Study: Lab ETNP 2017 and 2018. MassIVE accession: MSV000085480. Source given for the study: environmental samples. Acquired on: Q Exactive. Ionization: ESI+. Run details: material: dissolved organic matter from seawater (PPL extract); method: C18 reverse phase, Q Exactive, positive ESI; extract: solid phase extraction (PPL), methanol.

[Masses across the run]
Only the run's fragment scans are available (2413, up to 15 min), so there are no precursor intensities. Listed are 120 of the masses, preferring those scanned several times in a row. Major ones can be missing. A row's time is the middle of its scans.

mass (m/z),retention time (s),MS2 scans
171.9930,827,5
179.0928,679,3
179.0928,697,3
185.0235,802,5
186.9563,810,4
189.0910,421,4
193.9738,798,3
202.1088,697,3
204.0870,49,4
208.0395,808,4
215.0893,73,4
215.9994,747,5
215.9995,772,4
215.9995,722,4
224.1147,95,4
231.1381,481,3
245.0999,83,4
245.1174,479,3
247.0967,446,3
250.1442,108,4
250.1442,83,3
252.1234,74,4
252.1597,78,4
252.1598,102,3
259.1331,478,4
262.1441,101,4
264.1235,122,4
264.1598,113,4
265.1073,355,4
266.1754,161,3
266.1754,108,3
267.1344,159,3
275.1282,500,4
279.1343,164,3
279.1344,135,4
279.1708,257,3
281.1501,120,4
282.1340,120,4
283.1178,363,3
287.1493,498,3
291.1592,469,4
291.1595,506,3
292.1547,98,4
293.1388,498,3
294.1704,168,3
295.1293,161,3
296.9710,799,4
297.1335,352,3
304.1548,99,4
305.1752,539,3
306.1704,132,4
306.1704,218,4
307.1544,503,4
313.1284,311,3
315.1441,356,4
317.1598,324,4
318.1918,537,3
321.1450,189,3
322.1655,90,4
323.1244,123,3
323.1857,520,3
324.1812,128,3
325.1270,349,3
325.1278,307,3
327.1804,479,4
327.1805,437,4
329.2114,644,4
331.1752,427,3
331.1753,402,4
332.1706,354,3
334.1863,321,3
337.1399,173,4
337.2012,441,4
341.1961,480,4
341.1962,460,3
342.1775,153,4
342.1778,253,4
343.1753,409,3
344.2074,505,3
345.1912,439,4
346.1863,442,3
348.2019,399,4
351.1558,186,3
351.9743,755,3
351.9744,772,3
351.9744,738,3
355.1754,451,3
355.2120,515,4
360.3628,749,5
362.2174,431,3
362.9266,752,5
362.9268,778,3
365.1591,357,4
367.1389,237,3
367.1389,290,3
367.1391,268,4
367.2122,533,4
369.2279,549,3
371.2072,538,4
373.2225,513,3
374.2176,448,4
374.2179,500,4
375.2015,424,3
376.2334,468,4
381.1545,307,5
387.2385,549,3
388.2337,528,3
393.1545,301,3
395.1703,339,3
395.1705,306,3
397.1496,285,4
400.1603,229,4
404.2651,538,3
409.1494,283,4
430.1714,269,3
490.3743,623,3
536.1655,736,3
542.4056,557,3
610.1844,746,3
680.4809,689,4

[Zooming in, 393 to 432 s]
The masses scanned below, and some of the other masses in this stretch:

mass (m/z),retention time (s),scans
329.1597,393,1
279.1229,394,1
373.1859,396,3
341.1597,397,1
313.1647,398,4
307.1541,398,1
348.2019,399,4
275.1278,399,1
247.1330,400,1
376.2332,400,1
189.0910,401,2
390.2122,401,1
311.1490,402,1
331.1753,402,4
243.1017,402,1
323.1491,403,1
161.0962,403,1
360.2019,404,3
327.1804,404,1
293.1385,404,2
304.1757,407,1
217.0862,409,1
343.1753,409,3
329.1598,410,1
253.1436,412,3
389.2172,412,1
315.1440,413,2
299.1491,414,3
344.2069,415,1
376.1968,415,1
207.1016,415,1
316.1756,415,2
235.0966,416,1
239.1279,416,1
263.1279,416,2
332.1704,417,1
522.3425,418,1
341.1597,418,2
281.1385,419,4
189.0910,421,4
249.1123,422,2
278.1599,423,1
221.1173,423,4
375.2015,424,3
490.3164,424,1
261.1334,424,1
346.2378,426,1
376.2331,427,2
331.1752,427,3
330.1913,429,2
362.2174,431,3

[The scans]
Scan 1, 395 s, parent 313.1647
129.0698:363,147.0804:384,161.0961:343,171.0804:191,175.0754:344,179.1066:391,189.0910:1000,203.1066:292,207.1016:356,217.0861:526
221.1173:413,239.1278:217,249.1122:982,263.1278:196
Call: C16H25O6+; most likely C16H24O6 as [M+H]+. No structure assigned.
Peak assignments: 129.0698 C10H9+; 147.0804 C10H11O+; 161.0961 C11H13O+; 171.0804 C12H11O+; 179.1066 C11H15O2+; 203.1066 C13H15O2+; 207.1016 C12H15O3+; 217.0861 C13H13O3+; 221.1173 C13H17O3+; 239.1278 C13H19O4+; 249.1122 C14H17O4+; 263.1278 C15H19O4+

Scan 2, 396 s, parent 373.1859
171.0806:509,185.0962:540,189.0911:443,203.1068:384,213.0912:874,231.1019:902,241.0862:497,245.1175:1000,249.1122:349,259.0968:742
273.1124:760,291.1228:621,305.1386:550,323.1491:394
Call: C18H29O8+; most likely C18H28O8 as [M+H]+. No structure assigned.
Peak assignments: 171.0806 C12H11O+; 185.0962 C13H13O+; 189.0911 C12H13O2+; 203.1068 C13H15O2+; 241.0862 C15H13O3+; 245.1175 C15H17O3+; 259.0968 C15H15O4+; 273.1124 C16H17O4+; 291.1228 C16H19O5+; 305.1386 C17H21O5+; 323.1491 C17H23O6+

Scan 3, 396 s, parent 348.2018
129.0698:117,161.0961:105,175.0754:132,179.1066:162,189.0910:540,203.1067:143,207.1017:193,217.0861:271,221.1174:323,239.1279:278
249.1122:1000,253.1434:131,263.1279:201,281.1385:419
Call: C16H30NO7+; most likely C16H26O7 as [M+NH4]+. No structure assigned.
Peak assignments: 129.0698 C10H9+; 161.0961 C11H13O+; 175.0754 C11H11O2+; 179.1066 C11H15O2+; 189.0910 C12H13O2+; 203.1067 C13H15O2+; 217.0861 C13H13O3+; 221.1174 C13H17O3+; 239.1279 C13H19O4+; 249.1122 C14H17O4+; 253.1434 C14H21O4+; 263.1279 C15H19O4+; 281.1385 C15H21O5+

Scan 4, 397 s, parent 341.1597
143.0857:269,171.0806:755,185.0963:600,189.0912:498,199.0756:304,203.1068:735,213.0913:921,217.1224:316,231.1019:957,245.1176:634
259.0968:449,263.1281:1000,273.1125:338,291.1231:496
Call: Composition C17H25O7+; not identified further.
Peak assignments: 143.0857 C11H11+; 171.0806 C12H11O+; 185.0963 C13H13O+; 189.0912 C12H13O2+; 203.1068 C13H15O2+; 213.0913 C14H13O2+; 217.1224 C14H17O2+; 231.1019 C14H15O3+; 245.1176 C15H17O3+; 259.0968 C15H15O4+; 263.1281 C15H19O4+; 273.1125 C16H17O4+; 291.1231 C16H19O5+

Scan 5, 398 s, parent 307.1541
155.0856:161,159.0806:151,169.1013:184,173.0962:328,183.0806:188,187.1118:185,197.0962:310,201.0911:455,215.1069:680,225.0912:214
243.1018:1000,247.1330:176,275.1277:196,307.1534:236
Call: Composition C17H23O5+; not identified further.
Peak assignments: 155.0856 C12H11+; 159.0806 C11H11O+; 169.1013 C13H13+; 173.0962 C12H13O+; 187.1118 C13H15O+; 197.0962 C14H13O+; 201.0911 C13H13O2+; 215.1069 C14H15O2+; 225.0912 C15H13O2+; 243.1018 C15H15O3+; 247.1330 C15H19O3+; 275.1277 C16H19O4+; 307.1534 C17H23O5+ (precursor)

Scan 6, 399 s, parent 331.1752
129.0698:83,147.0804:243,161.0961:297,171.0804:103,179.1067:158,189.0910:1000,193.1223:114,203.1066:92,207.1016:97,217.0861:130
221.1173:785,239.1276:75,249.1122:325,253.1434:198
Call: Comes out with scan 3, and together they fit one molecule, C16H26O7, as [M+NH4]+ there and [M+H]+ here. The ion is then C16H27O7+.
Peak assignments: 129.0698 C10H9+; 147.0804 C10H11O+; 161.0961 C11H13O+; 171.0804 C12H11O+; 179.1067 C11H15O2+; 193.1223 C12H17O2+; 203.1066 C13H15O2+; 217.0861 C13H13O3+; 221.1173 C13H17O3+; 239.1276 C13H19O4+; 249.1122 C14H17O4+; 253.1434 C14H21O4+

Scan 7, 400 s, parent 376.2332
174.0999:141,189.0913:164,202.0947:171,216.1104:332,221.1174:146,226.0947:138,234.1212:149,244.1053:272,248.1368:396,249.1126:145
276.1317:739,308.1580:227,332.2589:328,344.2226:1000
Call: Composition C18H34NO7+; not identified further. This scan alone may not settle the call.

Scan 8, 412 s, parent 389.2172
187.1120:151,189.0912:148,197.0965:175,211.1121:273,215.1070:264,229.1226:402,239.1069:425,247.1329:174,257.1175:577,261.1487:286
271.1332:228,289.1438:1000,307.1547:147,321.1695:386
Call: Not annotated.

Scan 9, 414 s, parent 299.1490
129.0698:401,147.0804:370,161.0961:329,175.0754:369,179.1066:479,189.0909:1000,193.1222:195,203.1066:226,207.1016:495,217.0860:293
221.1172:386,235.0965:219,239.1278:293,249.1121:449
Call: Composition C15H23O6+; not identified further.
Peak assignments: 129.0698 C10H9+; 147.0804 C10H11O+; 161.0961 C11H13O+; 179.1066 C11H15O2+; 189.0909 C12H13O2+; 193.1222 C12H17O2+; 203.1066 C13H15O2+; 207.1016 C12H15O3+; 217.0860 C13H13O3+; 221.1172 C13H17O3+; 235.0965 C13H15O4+; 239.1278 C13H19O4+; 249.1121 C14H17O4+

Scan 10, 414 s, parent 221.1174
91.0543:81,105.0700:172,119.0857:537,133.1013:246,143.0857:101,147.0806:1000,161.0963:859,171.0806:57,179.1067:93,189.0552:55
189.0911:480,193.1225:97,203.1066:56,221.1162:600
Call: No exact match. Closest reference: Methyl jasmonate, CCC=CCC1C(=O)CCC1CC(=O)OC ([M+H-H2O]+ 207.1380), shifted by +13.9793 (+O -H2). Ion formula C13H17O3+. Likely change: CH2 oxidized to a carbonyl. The link is tentative.
Peak assignments: 91.0543 C7H7+; 105.0700 C8H9+; 119.0857 C9H11+; 133.1013 C10H13+; 147.0806 C10H11O+; 161.0963 C11H13O+; 171.0806 C12H11O+; 179.1067 C11H15O2+; 189.0911 C12H13O2+; 203.1066 C13H15O2+; 221.1162 C13H17O3+ (precursor)

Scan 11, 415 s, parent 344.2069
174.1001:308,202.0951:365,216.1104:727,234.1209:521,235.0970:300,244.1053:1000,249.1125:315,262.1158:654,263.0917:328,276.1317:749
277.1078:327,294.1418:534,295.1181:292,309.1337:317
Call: Tentative composition C17H30NO6+. This scan alone may not settle the call. Some main peaks are unassigned, so the spectrum may be mixed.

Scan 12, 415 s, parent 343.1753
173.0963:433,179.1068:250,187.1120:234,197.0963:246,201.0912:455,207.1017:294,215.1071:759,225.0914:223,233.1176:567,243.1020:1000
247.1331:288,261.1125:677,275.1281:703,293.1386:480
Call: C17H27O7+; most likely C17H26O7 as [M+H]+. No structure assigned.
Peak assignments: 173.0963 C12H13O+; 179.1068 C11H15O2+; 187.1120 C13H15O+; 197.0963 C14H13O+; 207.1017 C12H15O3+; 215.1071 C14H15O2+; 225.0914 C15H13O2+; 233.1176 C14H17O3+; 243.1020 C15H15O3+; 247.1331 C15H19O3+; 261.1125 C15H17O4+; 275.1281 C16H19O4+; 293.1386 C16H21O5+

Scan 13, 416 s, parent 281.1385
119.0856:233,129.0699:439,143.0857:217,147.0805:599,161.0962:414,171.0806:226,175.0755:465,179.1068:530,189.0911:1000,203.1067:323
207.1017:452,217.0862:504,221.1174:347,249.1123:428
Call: Composition C15H21O5+; not identified further.
Peak assignments: 119.0856 C9H11+; 129.0699 C10H9+; 143.0857 C11H11+; 147.0805 C10H11O+; 161.0962 C11H13O+; 171.0806 C12H11O+; 175.0755 C11H11O2+; 179.1068 C11H15O2+; 189.0911 C12H13O2+; 203.1067 C13H15O2+; 207.1017 C12H15O3+; 217.0862 C13H13O3+; 221.1174 C13H17O3+; 249.1123 C14H17O4+

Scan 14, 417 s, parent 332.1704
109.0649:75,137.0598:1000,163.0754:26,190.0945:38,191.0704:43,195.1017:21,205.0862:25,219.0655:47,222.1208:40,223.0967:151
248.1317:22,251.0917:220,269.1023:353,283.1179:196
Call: C15H26NO7+; most likely C15H22O7 as [M+NH4]+. No structure assigned.
Peak assignments: 109.0649 C7H9O+; 137.0598 C8H9O2+; 219.0655 C12H11O4+; 223.0967 C12H15O4+; 251.0917 C13H15O5+; 269.1023 C13H17O6+; 283.1179 C14H19O6+

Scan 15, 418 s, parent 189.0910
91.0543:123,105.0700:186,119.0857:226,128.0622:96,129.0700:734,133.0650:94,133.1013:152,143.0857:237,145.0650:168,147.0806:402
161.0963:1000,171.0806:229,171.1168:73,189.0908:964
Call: Composition C12H13O2+; not identified further.
Peak assignments: 91.0543 C7H7+; 105.0700 C8H9+; 119.0857 C9H11+; 129.0700 C10H9+; 133.0650 C9H9O+; 133.1013 C10H13+; 143.0857 C11H11+; 145.0650 C10H9O+; 147.0806 C10H11O+; 161.0963 C11H13O+; 171.0806 C12H11O+; 189.0908 C12H13O2+ (precursor)

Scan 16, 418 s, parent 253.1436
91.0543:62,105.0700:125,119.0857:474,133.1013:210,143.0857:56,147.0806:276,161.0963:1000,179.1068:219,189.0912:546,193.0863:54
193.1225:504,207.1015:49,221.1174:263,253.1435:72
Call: Composition C14H21O4+; not identified further.
Peak assignments: 91.0543 C7H7+; 105.0700 C8H9+; 119.0857 C9H11+; 133.1013 C10H13+; 143.0857 C11H11+; 147.0806 C10H11O+; 161.0963 C11H13O+; 179.1068 C11H15O2+; 189.0912 C12H13O2+; 193.0863 C11H13O3+; 193.1225 C12H17O2+; 207.1015 C12H15O3+; 221.1174 C13H17O3+; 253.1435 C14H21O4+ (precursor)

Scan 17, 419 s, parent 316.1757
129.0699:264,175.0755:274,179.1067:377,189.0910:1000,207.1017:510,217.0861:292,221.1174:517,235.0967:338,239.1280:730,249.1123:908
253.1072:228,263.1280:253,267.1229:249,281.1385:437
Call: C15H26NO6+; most likely C15H22O6 as [M+NH4]+. No structure assigned.
Peak assignments: 129.0699 C10H9+; 179.1067 C11H15O2+; 189.0910 C12H13O2+; 207.1017 C12H15O3+; 217.0861 C13H13O3+; 221.1174 C13H17O3+; 235.0967 C13H15O4+; 239.1280 C13H19O4+; 249.1123 C14H17O4+; 253.1072 C13H17O5+; 263.1280 C15H19O4+; 267.1229 C14H19O5+; 281.1385 C15H21O5+

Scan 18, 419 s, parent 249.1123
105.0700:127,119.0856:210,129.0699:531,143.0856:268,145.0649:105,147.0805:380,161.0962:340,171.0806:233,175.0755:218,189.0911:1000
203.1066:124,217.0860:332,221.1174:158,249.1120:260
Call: Composition C14H17O4+; not identified further.
Peak assignments: 105.0700 C8H9+; 119.0856 C9H11+; 129.0699 C10H9+; 143.0856 C11H11+; 145.0649 C10H9O+; 147.0805 C10H11O+; 161.0962 C11H13O+; 171.0806 C12H11O+; 175.0755 C11H11O2+; 189.0911 C12H13O2+; 203.1066 C13H15O2+; 217.0860 C13H13O3+; 221.1174 C13H17O3+; 249.1120 C14H17O4+ (precursor)

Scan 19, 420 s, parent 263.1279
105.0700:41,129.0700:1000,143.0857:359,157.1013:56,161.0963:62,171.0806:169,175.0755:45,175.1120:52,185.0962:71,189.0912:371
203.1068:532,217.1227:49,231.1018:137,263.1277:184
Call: Composition C15H19O4+; not identified further.
Peak assignments: 105.0700 C8H9+; 129.0700 C10H9+; 143.0857 C11H11+; 157.1013 C12H13+; 161.0963 C11H13O+; 171.0806 C12H11O+; 175.0755 C11H11O2+; 175.1120 C12H15O+; 185.0962 C13H13O+; 189.0912 C12H13O2+; 203.1068 C13H15O2+; 217.1227 C14H17O2+; 231.1018 C14H15O3+; 263.1277 C15H19O4+ (precursor)

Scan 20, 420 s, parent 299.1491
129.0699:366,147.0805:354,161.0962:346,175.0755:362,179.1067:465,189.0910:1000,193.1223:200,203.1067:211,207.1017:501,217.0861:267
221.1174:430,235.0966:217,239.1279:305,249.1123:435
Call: Composition C15H23O6+; not identified further.
Peak assignments: 129.0699 C10H9+; 147.0805 C10H11O+; 161.0962 C11H13O+; 179.1067 C11H15O2+; 189.0910 C12H13O2+; 193.1223 C12H17O2+; 203.1067 C13H15O2+; 207.1017 C12H15O3+; 217.0861 C13H13O3+; 221.1174 C13H17O3+; 235.0966 C13H15O4+; 239.1279 C13H19O4+; 249.1123 C14H17O4+

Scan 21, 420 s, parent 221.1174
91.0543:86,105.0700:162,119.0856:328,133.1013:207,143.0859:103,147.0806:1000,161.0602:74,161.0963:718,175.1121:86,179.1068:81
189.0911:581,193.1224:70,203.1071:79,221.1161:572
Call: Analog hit: Methyl jasmonate | CCC=CCC1C(=O)CCC1CC(=O)OC | [M+H-H2O]+ | delta +13.9793 | +O -H2. That gives C13H17O3+. The formula is firmer than the structure.
Peak assignments: 91.0543 C7H7+; 105.0700 C8H9+; 119.0856 C9H11+; 133.1013 C10H13+; 147.0806 C10H11O+; 161.0963 C11H13O+; 175.1121 C12H15O+; 179.1068 C11H15O2+; 189.0911 C12H13O2+; 203.1071 C13H15O2+; 221.1161 C13H17O3+ (precursor)

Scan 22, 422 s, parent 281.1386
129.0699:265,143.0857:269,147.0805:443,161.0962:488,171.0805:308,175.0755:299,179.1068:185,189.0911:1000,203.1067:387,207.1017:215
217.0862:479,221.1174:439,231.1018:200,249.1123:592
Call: Composition C15H21O5+; not identified further.
Peak assignments: 129.0699 C10H9+; 143.0857 C11H11+; 147.0805 C10H11O+; 161.0962 C11H13O+; 171.0805 C12H11O+; 175.0755 C11H11O2+; 179.1068 C11H15O2+; 189.0911 C12H13O2+; 203.1067 C13H15O2+; 207.1017 C12H15O3+; 217.0862 C13H13O3+; 221.1174 C13H17O3+; 231.1018 C14H15O3+; 249.1123 C14H17O4+

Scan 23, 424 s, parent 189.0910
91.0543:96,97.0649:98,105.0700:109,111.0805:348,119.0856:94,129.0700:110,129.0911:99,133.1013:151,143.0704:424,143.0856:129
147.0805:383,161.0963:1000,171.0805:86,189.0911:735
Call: Composition C12H13O2+; not identified further.
Peak assignments: 91.0543 C7H7+; 97.0649 C6H9O+; 105.0700 C8H9+; 119.0856 C9H11+; 129.0700 C10H9+; 133.1013 C10H13+; 143.0856 C11H11+; 147.0805 C10H11O+; 161.0963 C11H13O+; 171.0805 C12H11O+; 189.0911 C12H13O2+ (precursor)

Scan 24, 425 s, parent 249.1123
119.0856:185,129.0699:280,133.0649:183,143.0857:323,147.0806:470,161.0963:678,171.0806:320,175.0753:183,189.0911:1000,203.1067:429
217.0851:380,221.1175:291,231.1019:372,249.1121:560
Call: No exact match. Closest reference: 9-(hydroxymethyl)-3,6-dimethyl-3,3a,4,5,9a,9b-hexahydroazuleno[4,5-b]furan-2,7-dione, CC1=C2C(=O)C=C(CO)C2C2OC(=O)C(C)C2CC1 ([M+H]+ 263.1278), shifted by -14.0157 (-CH2). That gives C14H16O4 ([M+H]+). Treat the relationship as a lead only.
Peak assignments: 119.0856 C9H11+; 129.0699 C10H9+; 133.0649 C9H9O+; 143.0857 C11H11+; 147.0806 C10H11O+; 161.0963 C11H13O+; 171.0806 C12H11O+; 175.0753 C11H11O2+; 189.0911 C12H13O2+; 203.1067 C13H15O2+; 221.1175 C13H17O3+; 231.1019 C14H15O3+; 249.1121 C14H17O4+ (precursor)

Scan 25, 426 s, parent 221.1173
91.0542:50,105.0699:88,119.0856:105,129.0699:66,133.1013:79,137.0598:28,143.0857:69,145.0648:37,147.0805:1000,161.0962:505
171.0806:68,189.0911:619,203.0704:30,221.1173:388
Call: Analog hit: Methyl jasmonate | CCC=CCC1C(=O)CCC1CC(=O)OC | [M+H-H2O]+ | delta +13.9793 | +O -H2. Ion formula C13H17O3+. Suggests CH2 oxidized to a carbonyl. Treat the relationship as a lead only.
Peak assignments: 91.0542 C7H7+; 105.0699 C8H9+; 119.0856 C9H11+; 129.0699 C10H9+; 133.1013 C10H13+; 145.0648 C10H9O+; 147.0805 C10H11O+; 161.0962 C11H13O+; 171.0806 C12H11O+; 189.0911 C12H13O2+; 221.1173 C13H17O3+ (precursor)

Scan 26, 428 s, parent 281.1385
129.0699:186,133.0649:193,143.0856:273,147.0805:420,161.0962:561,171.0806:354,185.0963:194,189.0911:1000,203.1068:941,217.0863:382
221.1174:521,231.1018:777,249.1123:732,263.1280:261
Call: Composition C15H21O5+; not identified further.
Peak assignments: 129.0699 C10H9+; 133.0649 C9H9O+; 143.0856 C11H11+; 147.0805 C10H11O+; 161.0962 C11H13O+; 171.0806 C12H11O+; 185.0963 C13H13O+; 189.0911 C12H13O2+; 203.1068 C13H15O2+; 217.0863 C13H13O3+; 221.1174 C13H17O3+; 231.1018 C14H15O3+; 249.1123 C14H17O4+; 263.1280 C15H19O4+

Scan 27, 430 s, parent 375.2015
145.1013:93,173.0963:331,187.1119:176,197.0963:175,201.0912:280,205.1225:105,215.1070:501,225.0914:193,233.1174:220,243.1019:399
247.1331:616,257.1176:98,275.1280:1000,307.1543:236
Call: C18H31O8+; most likely C18H30O8 as [M+H]+. No structure assigned.
Peak assignments: 145.1013 C11H13+; 173.0963 C12H13O+; 187.1119 C13H15O+; 197.0963 C14H13O+; 201.0912 C13H13O2+; 205.1225 C13H17O2+; 243.1019 C15H15O3+; 247.1331 C15H19O3+; 257.1176 C16H17O3+; 275.1280 C16H19O4+; 307.1543 C17H23O5+

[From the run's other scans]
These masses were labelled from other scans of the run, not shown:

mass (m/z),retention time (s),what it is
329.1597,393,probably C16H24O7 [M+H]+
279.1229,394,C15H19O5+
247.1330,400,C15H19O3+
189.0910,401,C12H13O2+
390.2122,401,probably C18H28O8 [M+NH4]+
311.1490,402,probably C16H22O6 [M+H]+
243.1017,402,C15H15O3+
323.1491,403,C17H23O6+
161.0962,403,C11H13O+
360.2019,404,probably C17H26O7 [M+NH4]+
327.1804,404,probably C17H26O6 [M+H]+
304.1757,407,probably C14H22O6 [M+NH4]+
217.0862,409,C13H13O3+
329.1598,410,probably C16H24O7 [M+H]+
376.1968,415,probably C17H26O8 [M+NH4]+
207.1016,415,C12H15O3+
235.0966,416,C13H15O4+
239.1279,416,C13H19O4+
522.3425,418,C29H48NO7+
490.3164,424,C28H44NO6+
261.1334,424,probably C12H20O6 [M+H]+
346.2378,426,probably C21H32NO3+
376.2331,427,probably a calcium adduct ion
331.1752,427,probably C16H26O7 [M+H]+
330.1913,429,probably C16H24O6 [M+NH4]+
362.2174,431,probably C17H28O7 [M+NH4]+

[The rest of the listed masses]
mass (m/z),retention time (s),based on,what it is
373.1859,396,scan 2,probably C18H28O8 [M+H]+
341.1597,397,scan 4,C17H25O7+
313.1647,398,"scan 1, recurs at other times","probably C16H24O6 [M+H]+ (perhaps background, or a peak's tail)"
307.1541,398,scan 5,C17H23O5+
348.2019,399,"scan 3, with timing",probably [M+NH4]+ of the molecule that gives 331.1753 (C16H26O7)
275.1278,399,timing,probably [M+H-2H2O]+ of the molecule that gives 311.1490 (C16H22O6)
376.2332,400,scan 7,probably C18H34NO7+
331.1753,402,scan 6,probably C16H26O7 [M+H]+
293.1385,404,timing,probably [M+H-H2O]+ of the molecule that gives 311.1490 (C16H22O6)
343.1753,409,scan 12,probably C17H26O7 [M+H]+
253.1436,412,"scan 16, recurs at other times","C14H21O4+ (perhaps background, or a peak's tail)"
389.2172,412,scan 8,unknown
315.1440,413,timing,probably [M+H]+ of the molecule that gives 332.1704 (C15H22O7)
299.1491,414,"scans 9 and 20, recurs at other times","C15H23O6+ (perhaps background, or a peak's tail)"
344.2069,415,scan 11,tentatively C17H30NO6+ (the spectrum may be mixed)
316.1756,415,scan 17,probably C15H22O6 [M+NH4]+
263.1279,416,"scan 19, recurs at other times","C15H19O4+ (perhaps background, or a peak's tail)"
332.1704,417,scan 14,probably C15H22O7 [M+NH4]+
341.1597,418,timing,probably [M+H-H2O]+ of the molecule that gives 376.1968 (C17H26O8)
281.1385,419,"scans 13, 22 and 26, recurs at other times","C15H21O5+ (perhaps background, or a peak's tail)"
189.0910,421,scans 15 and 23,C12H13O2+
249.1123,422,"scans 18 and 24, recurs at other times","probably C14H16O4 [M+H]+ (perhaps background, or a peak's tail)"
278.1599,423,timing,probably [M+NH4]+ of the molecule that gives 261.1334 (C12H20O6)
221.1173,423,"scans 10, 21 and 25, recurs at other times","C13H17O3+ (perhaps background, or a peak's tail)"
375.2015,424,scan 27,probably C18H30O8 [M+H]+

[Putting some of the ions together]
- At 402 s, 3 masses probably come from one molecule, C16H22O6: 311.1490 [M+H]+, 293.1385 [M+H-H2O]+ and 275.1278 [M+H-2H2O]+.
- At 402 s, 2 masses probably come from one molecule, C16H26O7: 331.1753 [M+H]+ and 348.2019 [M+NH4]+.
- At 415 s, 2 masses probably come from one molecule, C17H26O8: 376.1968 [M+NH4]+ and 341.1597 [M+H-H2O]+.
- At 417 s, 2 masses probably come from one molecule, C15H22O7: 332.1704 [M+NH4]+ and 315.1440 [M+H]+.
- At 424 s, 2 masses probably come from one molecule, C12H20O6: 261.1334 [M+H]+ and 278.1599 [M+NH4]+.